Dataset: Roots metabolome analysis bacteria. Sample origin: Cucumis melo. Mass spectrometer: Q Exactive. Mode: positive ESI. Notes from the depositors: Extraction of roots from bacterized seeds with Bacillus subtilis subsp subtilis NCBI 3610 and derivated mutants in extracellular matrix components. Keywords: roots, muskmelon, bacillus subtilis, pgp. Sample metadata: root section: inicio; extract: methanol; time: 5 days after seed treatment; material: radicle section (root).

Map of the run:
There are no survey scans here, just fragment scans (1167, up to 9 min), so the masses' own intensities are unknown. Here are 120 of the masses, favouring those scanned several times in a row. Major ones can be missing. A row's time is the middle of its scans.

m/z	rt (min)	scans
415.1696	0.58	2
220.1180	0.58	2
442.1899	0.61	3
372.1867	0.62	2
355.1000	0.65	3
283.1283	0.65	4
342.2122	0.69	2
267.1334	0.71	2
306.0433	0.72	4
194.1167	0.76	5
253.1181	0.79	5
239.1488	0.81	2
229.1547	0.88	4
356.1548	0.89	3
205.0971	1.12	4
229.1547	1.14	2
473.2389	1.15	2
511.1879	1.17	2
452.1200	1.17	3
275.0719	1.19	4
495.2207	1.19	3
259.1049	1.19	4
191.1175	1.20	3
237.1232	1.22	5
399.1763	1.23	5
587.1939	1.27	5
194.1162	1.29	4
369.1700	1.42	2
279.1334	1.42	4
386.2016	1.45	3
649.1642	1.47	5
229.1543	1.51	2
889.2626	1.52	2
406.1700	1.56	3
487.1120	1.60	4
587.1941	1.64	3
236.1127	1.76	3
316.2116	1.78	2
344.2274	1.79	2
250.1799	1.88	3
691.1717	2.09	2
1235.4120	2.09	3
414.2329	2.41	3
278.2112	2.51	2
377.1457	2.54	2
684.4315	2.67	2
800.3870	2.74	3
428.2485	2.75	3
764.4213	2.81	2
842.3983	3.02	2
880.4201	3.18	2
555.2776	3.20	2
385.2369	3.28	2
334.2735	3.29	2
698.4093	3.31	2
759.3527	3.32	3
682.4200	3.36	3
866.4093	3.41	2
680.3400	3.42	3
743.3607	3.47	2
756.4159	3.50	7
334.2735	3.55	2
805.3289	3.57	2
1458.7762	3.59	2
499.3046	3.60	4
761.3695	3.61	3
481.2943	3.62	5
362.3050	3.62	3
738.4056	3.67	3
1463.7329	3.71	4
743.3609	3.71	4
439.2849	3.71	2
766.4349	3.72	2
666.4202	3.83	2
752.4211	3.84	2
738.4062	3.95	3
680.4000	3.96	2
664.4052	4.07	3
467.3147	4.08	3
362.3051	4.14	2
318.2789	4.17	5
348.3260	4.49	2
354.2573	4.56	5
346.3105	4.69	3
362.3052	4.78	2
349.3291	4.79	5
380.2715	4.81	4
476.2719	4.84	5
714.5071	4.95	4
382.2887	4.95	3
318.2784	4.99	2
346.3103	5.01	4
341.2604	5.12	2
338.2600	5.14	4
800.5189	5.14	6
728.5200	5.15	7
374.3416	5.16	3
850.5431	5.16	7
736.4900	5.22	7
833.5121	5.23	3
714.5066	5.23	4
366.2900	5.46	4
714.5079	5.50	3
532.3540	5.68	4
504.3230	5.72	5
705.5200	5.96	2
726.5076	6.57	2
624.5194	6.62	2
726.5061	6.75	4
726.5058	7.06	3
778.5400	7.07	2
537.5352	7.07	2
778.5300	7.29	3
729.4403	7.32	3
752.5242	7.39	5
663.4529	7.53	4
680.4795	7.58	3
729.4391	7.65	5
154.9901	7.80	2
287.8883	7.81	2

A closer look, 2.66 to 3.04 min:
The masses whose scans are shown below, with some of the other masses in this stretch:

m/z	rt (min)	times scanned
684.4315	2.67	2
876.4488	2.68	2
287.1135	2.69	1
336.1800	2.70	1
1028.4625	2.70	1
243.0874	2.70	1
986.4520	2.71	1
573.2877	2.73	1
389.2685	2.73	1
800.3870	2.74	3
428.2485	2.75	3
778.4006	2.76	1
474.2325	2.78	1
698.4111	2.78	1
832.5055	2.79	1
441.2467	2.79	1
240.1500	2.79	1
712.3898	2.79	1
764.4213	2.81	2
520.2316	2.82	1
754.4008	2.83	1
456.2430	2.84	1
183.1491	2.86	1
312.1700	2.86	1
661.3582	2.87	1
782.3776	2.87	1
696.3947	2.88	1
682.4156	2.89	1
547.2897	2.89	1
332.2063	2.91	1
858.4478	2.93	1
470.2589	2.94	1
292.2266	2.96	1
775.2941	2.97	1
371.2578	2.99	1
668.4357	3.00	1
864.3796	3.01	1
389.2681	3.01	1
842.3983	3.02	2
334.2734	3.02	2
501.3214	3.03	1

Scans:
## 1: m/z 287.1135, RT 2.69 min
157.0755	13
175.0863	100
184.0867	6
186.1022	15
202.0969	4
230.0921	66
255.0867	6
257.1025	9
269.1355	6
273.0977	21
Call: Likely formula C14H14N4O3 ([M+H]+, ion C14H15N4O3+). (p = 0.96). Class: Pteridines and derivatives.
Assigned peaks: 157.0755 C10H9N2+; 175.0863 C10H11N2O+; 184.0867 C11H10N3+; 186.1022 C11H12N3+; 202.0969 C11H12N3O+ loss of C3H3NO2; 230.0921 C12H12N3O2+ loss of C2H3NO; 255.0867 C13H11N4O2+ loss of CH4O; 257.1025 C13H13N4O2+ loss of CH2O; 273.0977 C13H13N4O3+ loss of CH2
Structure candidates for C14H14N4O3 [M+H]+, most likely first: 10-(methoxymethyl)-7,8-dimethylbenzo[g]pteridine-2,4-dione, COCn1c2nc(=O)[nH]c(=O)c-2nc2cc(C)c(C)cc21 32%; 10-(2-hydroxyethyl)-7,8-dimethylbenzo[g]pteridine-2,4-dione, Cc1cc2nc3c(=O)[nH]c(=O)nc-3n(CCO)c2cc1C 8%; COCn1c(=O)nc(O)c2nc3cc(C)c(C)cc3nc21 (in silico) 4%; Cc1cc2c(cc1C)[n+]([O-])c1c(=O)n(C)c(=O)nc-1n2C 3%; something else 53%

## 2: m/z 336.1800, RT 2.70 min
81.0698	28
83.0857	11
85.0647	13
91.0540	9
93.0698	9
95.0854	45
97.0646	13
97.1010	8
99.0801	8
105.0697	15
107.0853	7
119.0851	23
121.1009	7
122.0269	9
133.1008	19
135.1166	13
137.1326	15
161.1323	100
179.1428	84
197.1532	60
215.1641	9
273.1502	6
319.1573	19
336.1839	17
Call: Formula only (level 4): ion C18H26NO5+; adduct uncertain.
Assigned peaks: 81.0698 C6H9+; 83.0857 C6H11+; 85.0647 C5H9O+; 91.0540 C7H7+; 93.0698 C7H9+; 95.0854 C7H11+; 97.0646 C6H9O+; 97.1010 C7H13+; 99.0801 C6H11O+; 105.0697 C8H9+; 107.0853 C8H11+; 119.0851 C9H11+; 121.1009 C9H13+; 133.1008 C10H13+; 135.1166 C10H15+; 137.1326 C10H17+; 161.1323 C12H17+; 179.1428 C12H19O+; 197.1532 C12H21O2+; 215.1641 C12H23O3+; 336.1839 precursor

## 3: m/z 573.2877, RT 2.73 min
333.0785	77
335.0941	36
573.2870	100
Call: Likely formula C26H46O12 ([M+Na]+, ion C26H46NaO12+). (p = 0.99).
Assigned peaks: 333.0785 C11H18NaO10+; 335.0941 C11H20NaO10+; 573.2870 precursor

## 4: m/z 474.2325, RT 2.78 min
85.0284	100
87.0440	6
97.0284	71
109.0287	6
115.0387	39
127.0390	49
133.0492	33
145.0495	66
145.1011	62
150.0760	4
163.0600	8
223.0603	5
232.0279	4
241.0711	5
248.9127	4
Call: Likely formula C22H32O10 ([M+NH4]+, ion C22H36NO10+). (p = 0.99).
Assigned peaks: 85.0284 C4H5O2+; 87.0440 C4H7O2+; 97.0284 C5H5O2+; 109.0287 C6H5O2+; 115.0387 C5H7O3+; 127.0390 C6H7O3+; 133.0492 C5H9O4+; 145.0495 C6H9O4+; 145.1011 C11H13+; 150.0760 C5H12NO4+; 163.0600 C6H11O5+; 223.0603 C11H11O5+; 241.0711 C11H13O6+

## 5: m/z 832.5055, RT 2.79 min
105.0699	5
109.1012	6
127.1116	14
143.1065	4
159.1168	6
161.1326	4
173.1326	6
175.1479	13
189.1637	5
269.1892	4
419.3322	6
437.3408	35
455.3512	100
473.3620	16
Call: Likely formula C42H70O15 ([M+NH4]+, ion C42H74NO15+). (p = 0.95). Class: Steroids and steroid derivatives.
Assigned peaks: 105.0699 C8H9+; 109.1012 C8H13+; 127.1116 C8H15O+; 143.1065 C8H15O2+; 159.1168 C12H15+; 161.1326 C12H17+; 173.1326 C13H17+; 175.1479 C13H19+; 189.1637 C14H21+; 269.1892 C19H25O+; 419.3322 C30H43O+; 437.3408 C30H45O2+; 455.3512 C30H47O3+; 473.3620 C30H49O4+

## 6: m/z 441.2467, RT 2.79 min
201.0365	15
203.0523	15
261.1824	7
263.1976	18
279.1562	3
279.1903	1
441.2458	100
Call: Likely formula C21H38O8 ([M+Na]+, ion C21H38NaO8+). (p = 0.99).
Assigned peaks: 201.0365 C6H10NaO6+; 203.0523 C6H12NaO6+; 261.1824 C15H26NaO2+; 263.1976 C15H28NaO2+; 279.1562 C14H24NaO4+; 441.2458 precursor

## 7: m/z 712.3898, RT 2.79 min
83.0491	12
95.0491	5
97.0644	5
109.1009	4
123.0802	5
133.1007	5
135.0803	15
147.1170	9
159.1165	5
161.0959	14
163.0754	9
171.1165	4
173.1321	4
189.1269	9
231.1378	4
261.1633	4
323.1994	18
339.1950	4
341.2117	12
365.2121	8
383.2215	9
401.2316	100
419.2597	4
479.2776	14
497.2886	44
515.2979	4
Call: Likely formula C36H54O13 ([M+NH4]+, ion C36H58NO13+). (p = 0.96). Class: Steroids and steroid derivatives.
Assigned peaks: 83.0491 C5H7O+; 95.0491 C6H7O+; 97.0644 C6H9O+; 109.1009 C8H13+; 123.0802 C8H11O+; 133.1007 C10H13+; 135.0803 C9H11O+; 147.1170 C11H15+; 159.1165 C12H15+; 161.0959 C11H13O+; 163.0754 C10H11O2+; 171.1165 C13H15+; 173.1321 C13H17+; 189.1269 C13H17O+; 231.1378 C15H19O2+; 261.1633 C20H21+; 323.1994 C22H27O2+; 339.1950 C22H27O3+; 341.2117 C22H29O3+; 365.2121 C24H29O3+; 383.2215 C24H31O4+; 401.2316 C24H33O5+; 515.2979 C30H43O7+

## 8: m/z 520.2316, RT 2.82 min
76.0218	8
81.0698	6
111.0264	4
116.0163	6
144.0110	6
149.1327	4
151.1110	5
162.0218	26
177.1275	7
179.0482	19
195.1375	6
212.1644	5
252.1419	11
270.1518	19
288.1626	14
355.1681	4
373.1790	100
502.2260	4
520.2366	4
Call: Likely formula C22H37N3O9S ([M+H]+, ion C22H38N3O9S+). (p = 0.92). Class: Carboxylic acids and derivatives.
Assigned peaks: 76.0218 C2H6NS+; 81.0698 C6H9+; 111.0264 C6H7S+; 116.0163 C4H6NOS+; 144.0110 C5H6NO2S+; 149.1327 C11H17+; 151.1110 C10H15O+; 162.0218 C5H8NO3S+; 177.1275 C12H17O+; 195.1375 C12H19O2+; 212.1644 C12H22NO2+; 252.1419 C14H22NOS+; 270.1518 C14H24NO2S+; 288.1626 C14H26NO3S+; 355.1681 C17H27N2O4S+; 373.1790 C17H29N2O5S+; 520.2366 precursor

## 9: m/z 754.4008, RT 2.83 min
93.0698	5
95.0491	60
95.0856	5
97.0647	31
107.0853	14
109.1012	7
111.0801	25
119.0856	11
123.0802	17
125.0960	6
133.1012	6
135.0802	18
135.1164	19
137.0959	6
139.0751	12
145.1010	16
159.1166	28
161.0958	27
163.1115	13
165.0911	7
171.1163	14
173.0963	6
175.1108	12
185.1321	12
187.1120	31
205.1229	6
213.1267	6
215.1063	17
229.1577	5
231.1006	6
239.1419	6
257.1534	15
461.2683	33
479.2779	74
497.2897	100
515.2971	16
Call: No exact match. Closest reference: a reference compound, CC(=O)OC(C)(C)C=CC(=O)C(C)(O)C1C(O)CC2(C)C3CC=C4C(C=C(OC5OC(CO)C(O)C(O)C5O)C(=O)C4(C)C)C3(C)C(=O)CC12C ([M+NH4]+ 736.3903), shifted by +18.0106 (+H2O). 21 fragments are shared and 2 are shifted. That gives C38H60NO14+. The formula is firmer than the structure.
Assigned peaks: 93.0698 C7H9+; 95.0491 C6H7O+; 95.0856 C7H11+; 97.0647 C6H9O+; 107.0853 C8H11+; 109.1012 C8H13+; 111.0801 C7H11O+; 119.0856 C9H11+; 123.0802 C8H11O+; 125.0960 C8H13O+; 133.1012 C10H13+; 135.0802 C9H11O+; 137.0959 C9H13O+; 145.1010 C11H13+; 159.1166 C12H15+; 161.0958 C11H13O+; 163.1115 C11H15O+; 165.0911 C10H13O2+; 173.0963 C12H13O+; 175.1108 C12H15O+; 187.1120 C13H15O+; 205.1229 C13H17O2+; 213.1267 C15H17O+; 497.2897 C30H41O6+

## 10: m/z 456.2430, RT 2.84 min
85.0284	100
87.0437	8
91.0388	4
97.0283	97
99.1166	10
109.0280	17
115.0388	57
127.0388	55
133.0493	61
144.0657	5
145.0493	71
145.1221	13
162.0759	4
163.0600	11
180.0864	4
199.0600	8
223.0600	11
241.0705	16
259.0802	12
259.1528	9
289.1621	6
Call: Likely formula C19H34O11 ([M+NH4]+, ion C19H38NO11+). (p = 0.99).
Assigned peaks: 85.0284 C4H5O2+; 87.0437 C4H7O2+; 91.0388 C3H7O3+; 97.0283 C5H5O2+; 99.1166 C7H15+; 109.0280 C6H5O2+; 115.0388 C5H7O3+; 127.0388 C6H7O3+; 133.0493 C5H9O4+; 145.0493 C6H9O4+; 145.1221 C8H17O2+; 162.0759 C6H12NO4+; 163.0600 C6H11O5+; 180.0864 C6H14NO5+; 199.0600 C9H11O5+; 223.0600 C11H11O5+; 241.0705 C11H13O6+; 259.1528 C13H23O5+

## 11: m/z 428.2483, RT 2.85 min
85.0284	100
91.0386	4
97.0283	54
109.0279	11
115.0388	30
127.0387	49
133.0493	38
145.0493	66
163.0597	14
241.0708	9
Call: Likely formula C18H34O10 ([M+NH4]+, ion C18H38NO10+). (p = 1.00). Class: Fatty Acyls.
Assigned peaks: 85.0284 C4H5O2+; 91.0386 C3H7O3+; 97.0283 C5H5O2+; 109.0279 C6H5O2+; 115.0388 C5H7O3+; 127.0387 C6H7O3+; 133.0493 C5H9O4+; 145.0493 C6H9O4+; 163.0597 C6H11O5+

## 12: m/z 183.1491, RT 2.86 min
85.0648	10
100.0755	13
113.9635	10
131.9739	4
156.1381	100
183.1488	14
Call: Likely formula C10H18N2O ([M+H]+, ion C10H19N2O+). (p = 0.94).
Assigned peaks: 85.0648 C5H9O+ loss of C5H10N2; 100.0755 C5H10NO+ loss of C5H9N; 156.1381 C9H18NO+ loss of HCN; 183.1488 precursor

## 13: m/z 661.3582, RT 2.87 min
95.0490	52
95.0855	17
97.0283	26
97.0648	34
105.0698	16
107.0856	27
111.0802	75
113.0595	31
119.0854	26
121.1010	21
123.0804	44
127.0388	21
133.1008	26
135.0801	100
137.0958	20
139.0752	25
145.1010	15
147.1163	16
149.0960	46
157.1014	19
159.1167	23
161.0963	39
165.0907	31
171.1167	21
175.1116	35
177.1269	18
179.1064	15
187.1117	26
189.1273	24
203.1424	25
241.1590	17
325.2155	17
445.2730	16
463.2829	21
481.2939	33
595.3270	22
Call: Ion formula C36H53O11+; adduct and structure open. (p = 0.99). Class: Steroids and steroid derivatives.
Assigned peaks: 95.0490 C6H7O+; 95.0855 C7H11+; 97.0283 C5H5O2+; 97.0648 C6H9O+; 105.0698 C8H9+; 107.0856 C8H11+; 111.0802 C7H11O+; 113.0595 C6H9O2+; 119.0854 C9H11+; 121.1010 C9H13+; 123.0804 C8H11O+; 127.0388 C6H7O3+; 133.1008 C10H13+; 135.0801 C9H11O+; 137.0958 C9H13O+; 139.0752 C8H11O2+; 145.1010 C11H13+; 147.1163 C11H15+; 149.0960 C10H13O+; 157.1014 C12H13+; 159.1167 C12H15+; 161.0963 C11H13O+; 165.0907 C10H13O2+; 171.1167 C13H15+; 175.1116 C12H15O+; 177.1269 C12H17O+; 179.1064 C11H15O2+; 187.1117 C13H15O+; 189.1273 C13H17O+; 203.1424 C14H19O+; 241.1590 C17H21O+; 325.2155 C22H29O2+; 463.2829 C30H39O4+; 481.2939 C30H41O5+; 595.3270 C35H47O8+

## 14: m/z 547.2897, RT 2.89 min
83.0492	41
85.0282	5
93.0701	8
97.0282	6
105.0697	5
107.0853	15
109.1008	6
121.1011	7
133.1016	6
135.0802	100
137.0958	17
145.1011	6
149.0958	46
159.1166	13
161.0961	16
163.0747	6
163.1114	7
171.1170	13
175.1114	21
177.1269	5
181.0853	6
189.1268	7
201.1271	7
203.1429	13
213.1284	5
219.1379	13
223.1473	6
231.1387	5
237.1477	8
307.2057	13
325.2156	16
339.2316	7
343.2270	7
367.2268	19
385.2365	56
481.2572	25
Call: Ion formula C30H43O9+; adduct and structure open. (p = 0.97). Class: Steroids and steroid derivatives.
Assigned peaks: 83.0492 C5H7O+; 85.0282 C4H5O2+; 93.0701 C7H9+; 97.0282 C5H5O2+; 105.0697 C8H9+; 107.0853 C8H11+; 109.1008 C8H13+; 121.1011 C9H13+; 133.1016 C10H13+; 135.0802 C9H11O+; 137.0958 C9H13O+; 145.1011 C11H13+; 149.0958 C10H13O+; 159.1166 C12H15+; 161.0961 C11H13O+; 163.0747 C10H11O2+; 163.1114 C11H15O+; 171.1170 C13H15+; 175.1114 C12H15O+; 177.1269 C12H17O+; 181.0853 C10H13O3+; 189.1268 C13H17O+; 201.1271 C14H17O+; 203.1429 C14H19O+; 219.1379 C14H19O2+; 223.1473 C17H19+; 231.1387 C15H19O2+; 237.1477 C14H21O3+; 307.2057 C22H27O+; 325.2156 C22H29O2+; 339.2316 C23H31O2+; 343.2270 C22H31O3+; 367.2268 C24H31O3+; 385.2365 C24H33O4+; 481.2572 C29H37O6+

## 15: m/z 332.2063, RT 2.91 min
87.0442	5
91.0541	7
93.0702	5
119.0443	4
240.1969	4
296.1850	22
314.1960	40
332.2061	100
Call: Ion formula C16H30NO6+; adduct and structure open. (p = 0.97).
Assigned peaks: 87.0442 C4H7O2+; 91.0541 C7H7+; 93.0702 C7H9+; 296.1850 C16H26NO4+ loss of 2 H2O; 314.1960 C16H28NO5+ loss of H2O; 332.2061 precursor

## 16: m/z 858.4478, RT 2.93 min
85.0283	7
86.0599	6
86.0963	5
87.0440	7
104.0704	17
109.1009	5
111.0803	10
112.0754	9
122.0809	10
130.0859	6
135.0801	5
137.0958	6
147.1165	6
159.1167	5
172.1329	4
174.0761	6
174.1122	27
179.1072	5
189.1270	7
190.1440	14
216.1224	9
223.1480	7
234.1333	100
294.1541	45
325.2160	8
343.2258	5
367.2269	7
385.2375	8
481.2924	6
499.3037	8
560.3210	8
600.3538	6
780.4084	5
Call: Ion formula C42H68NO17+; adduct and structure open. (p = 0.92). Class: Steroids and steroid derivatives.
Assigned peaks: 85.0283 C4H5O2+; 86.0599 C4H8NO+; 86.0963 C5H12N+; 87.0440 C4H7O2+; 104.0704 C4H10NO2+; 109.1009 C8H13+; 111.0803 C7H11O+; 112.0754 C6H10NO+; 122.0809 C4H12NO3+; 130.0859 C6H12NO2+; 135.0801 C9H11O+; 137.0958 C9H13O+; 147.1165 C11H15+; 159.1167 C12H15+; 172.1329 C9H18NO2+; 174.0761 C7H12NO4+; 174.1122 C8H16NO3+; 179.1072 C11H15O2+; 189.1270 C13H17O+; 190.1440 C9H20NO3+; 216.1224 C10H18NO4+; 223.1480 C17H19+; 234.1333 C10H20NO5+; 294.1541 C12H24NO7+; 325.2160 C22H29O2+; 343.2258 C22H31O3+; 367.2269 C24H31O3+; 385.2375 C24H33O4+; 481.2924 C30H41O5+; 499.3037 C30H43O6+; 560.3210 C31H46NO8+; 600.3538 C34H50NO8+

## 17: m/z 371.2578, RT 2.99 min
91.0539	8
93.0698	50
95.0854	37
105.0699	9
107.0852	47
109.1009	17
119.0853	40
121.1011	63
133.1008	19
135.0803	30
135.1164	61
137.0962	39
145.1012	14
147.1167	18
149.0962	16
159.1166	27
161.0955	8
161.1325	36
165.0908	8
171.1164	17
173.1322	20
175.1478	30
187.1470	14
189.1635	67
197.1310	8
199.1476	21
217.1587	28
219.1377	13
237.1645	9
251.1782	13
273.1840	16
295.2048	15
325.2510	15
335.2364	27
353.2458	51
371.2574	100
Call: Ion formula C24H35O3+; adduct and structure open. (p = 1.00).
Assigned peaks: 91.0539 C7H7+; 93.0698 C7H9+; 95.0854 C7H11+; 105.0699 C8H9+; 107.0852 C8H11+; 109.1009 C8H13+; 119.0853 C9H11+; 121.1011 C9H13+; 133.1008 C10H13+; 135.0803 C9H11O+; 135.1164 C10H15+; 137.0962 C9H13O+; 145.1012 C11H13+; 147.1167 C11H15+; 149.0962 C10H13O+; 159.1166 C12H15+; 161.0955 C11H13O+; 161.1325 C12H17+; 165.0908 C10H13O2+; 171.1164 C13H15+; 173.1322 C13H17+; 175.1478 C13H19+; 187.1470 C14H19+; 189.1635 C14H21+; 199.1476 C15H19+; 217.1587 C15H21O+; 219.1377 C14H19O2+; 237.1645 C18H21+; 251.1782 C19H23+; 273.1840 C18H25O2+ loss of C6H10O; 295.2048 C21H27O+ loss of C3H8O2; 325.2510 C23H33O+ loss of CH2O2; 335.2364 C24H31O+ loss of 2 H2O; 353.2458 C24H33O2+ loss of H2O; 371.2574 precursor

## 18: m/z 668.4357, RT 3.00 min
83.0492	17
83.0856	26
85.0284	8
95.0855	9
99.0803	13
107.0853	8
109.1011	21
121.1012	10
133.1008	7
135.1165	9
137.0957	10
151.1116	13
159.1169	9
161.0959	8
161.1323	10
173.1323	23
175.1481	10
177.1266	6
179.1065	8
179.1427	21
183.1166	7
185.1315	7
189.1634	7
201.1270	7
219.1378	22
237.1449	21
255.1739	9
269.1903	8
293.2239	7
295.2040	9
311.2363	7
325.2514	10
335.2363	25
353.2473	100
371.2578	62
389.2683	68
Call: Likely formula C36H58O10 ([M+NH4]+, ion C36H62NO10+). (p = 0.90). Class: Steroids and steroid derivatives.
Assigned peaks: 83.0492 C5H7O+; 83.0856 C6H11+; 85.0284 C4H5O2+; 95.0855 C7H11+; 99.0803 C6H11O+; 107.0853 C8H11+; 109.1011 C8H13+; 121.1012 C9H13+; 133.1008 C10H13+; 135.1165 C10H15+; 137.0957 C9H13O+; 151.1116 C10H15O+; 159.1169 C12H15+; 161.0959 C11H13O+; 161.1323 C12H17+; 173.1323 C13H17+; 175.1481 C13H19+; 177.1266 C12H17O+; 179.1065 C11H15O2+; 179.1427 C12H19O+; 183.1166 C14H15+; 185.1315 C14H17+; 189.1634 C14H21+; 201.1270 C14H17O+; 219.1378 C14H19O2+; 255.1739 C18H23O+; 269.1903 C19H25O+; 295.2040 C21H27O+; 311.2363 C22H31O+; 325.2514 C23H33O+; 335.2363 C24H31O+; 353.2473 C24H33O2+; 371.2578 C24H35O3+; 389.2683 C24H37O4+

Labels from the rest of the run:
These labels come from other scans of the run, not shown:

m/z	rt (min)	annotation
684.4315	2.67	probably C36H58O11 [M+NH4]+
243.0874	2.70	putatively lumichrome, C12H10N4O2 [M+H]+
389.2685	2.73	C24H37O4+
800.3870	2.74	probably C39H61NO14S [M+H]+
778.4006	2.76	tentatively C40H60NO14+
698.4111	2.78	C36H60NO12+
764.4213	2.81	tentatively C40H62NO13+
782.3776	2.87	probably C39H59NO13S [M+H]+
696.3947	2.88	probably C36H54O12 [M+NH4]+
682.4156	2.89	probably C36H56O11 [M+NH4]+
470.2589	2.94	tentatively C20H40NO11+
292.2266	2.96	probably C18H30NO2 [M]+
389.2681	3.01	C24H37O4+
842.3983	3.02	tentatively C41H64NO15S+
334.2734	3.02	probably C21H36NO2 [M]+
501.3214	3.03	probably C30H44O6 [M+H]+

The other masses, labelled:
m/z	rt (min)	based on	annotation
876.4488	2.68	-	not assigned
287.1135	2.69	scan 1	probably C14H14N4O3 [M+H]+
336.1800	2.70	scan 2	C18H26NO5+
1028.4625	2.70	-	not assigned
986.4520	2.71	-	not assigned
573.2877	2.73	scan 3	probably C26H46O12 [M+Na]+
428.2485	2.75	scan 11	probably C18H34O10 [M+NH4]+
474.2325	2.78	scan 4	probably C22H32O10 [M+NH4]+
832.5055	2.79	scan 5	probably C42H70O15 [M+NH4]+
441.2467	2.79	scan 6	probably C21H38O8 [M+Na]+
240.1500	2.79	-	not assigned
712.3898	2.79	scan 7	probably C36H54O13 [M+NH4]+
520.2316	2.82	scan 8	probably C22H37N3O9S [M+H]+
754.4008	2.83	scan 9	C38H60NO14+
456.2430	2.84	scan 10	probably C19H34O11 [M+NH4]+
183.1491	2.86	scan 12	probably C10H18N2O [M+H]+
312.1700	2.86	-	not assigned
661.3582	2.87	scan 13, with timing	probably [M+H-H2O]+ of the molecule that gives 696.3947 (C36H54O12)
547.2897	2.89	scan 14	C30H43O9+
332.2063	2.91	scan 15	C16H30NO6+
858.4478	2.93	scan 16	C42H68NO17+
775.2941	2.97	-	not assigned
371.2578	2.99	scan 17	C24H35O3+
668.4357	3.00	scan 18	probably C36H58O10 [M+NH4]+
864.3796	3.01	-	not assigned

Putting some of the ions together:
- At 2.88 min, 2 masses probably come from one molecule, C36H54O12: 696.3947 [M+NH4]+ and 661.3582 [M+H-H2O]+.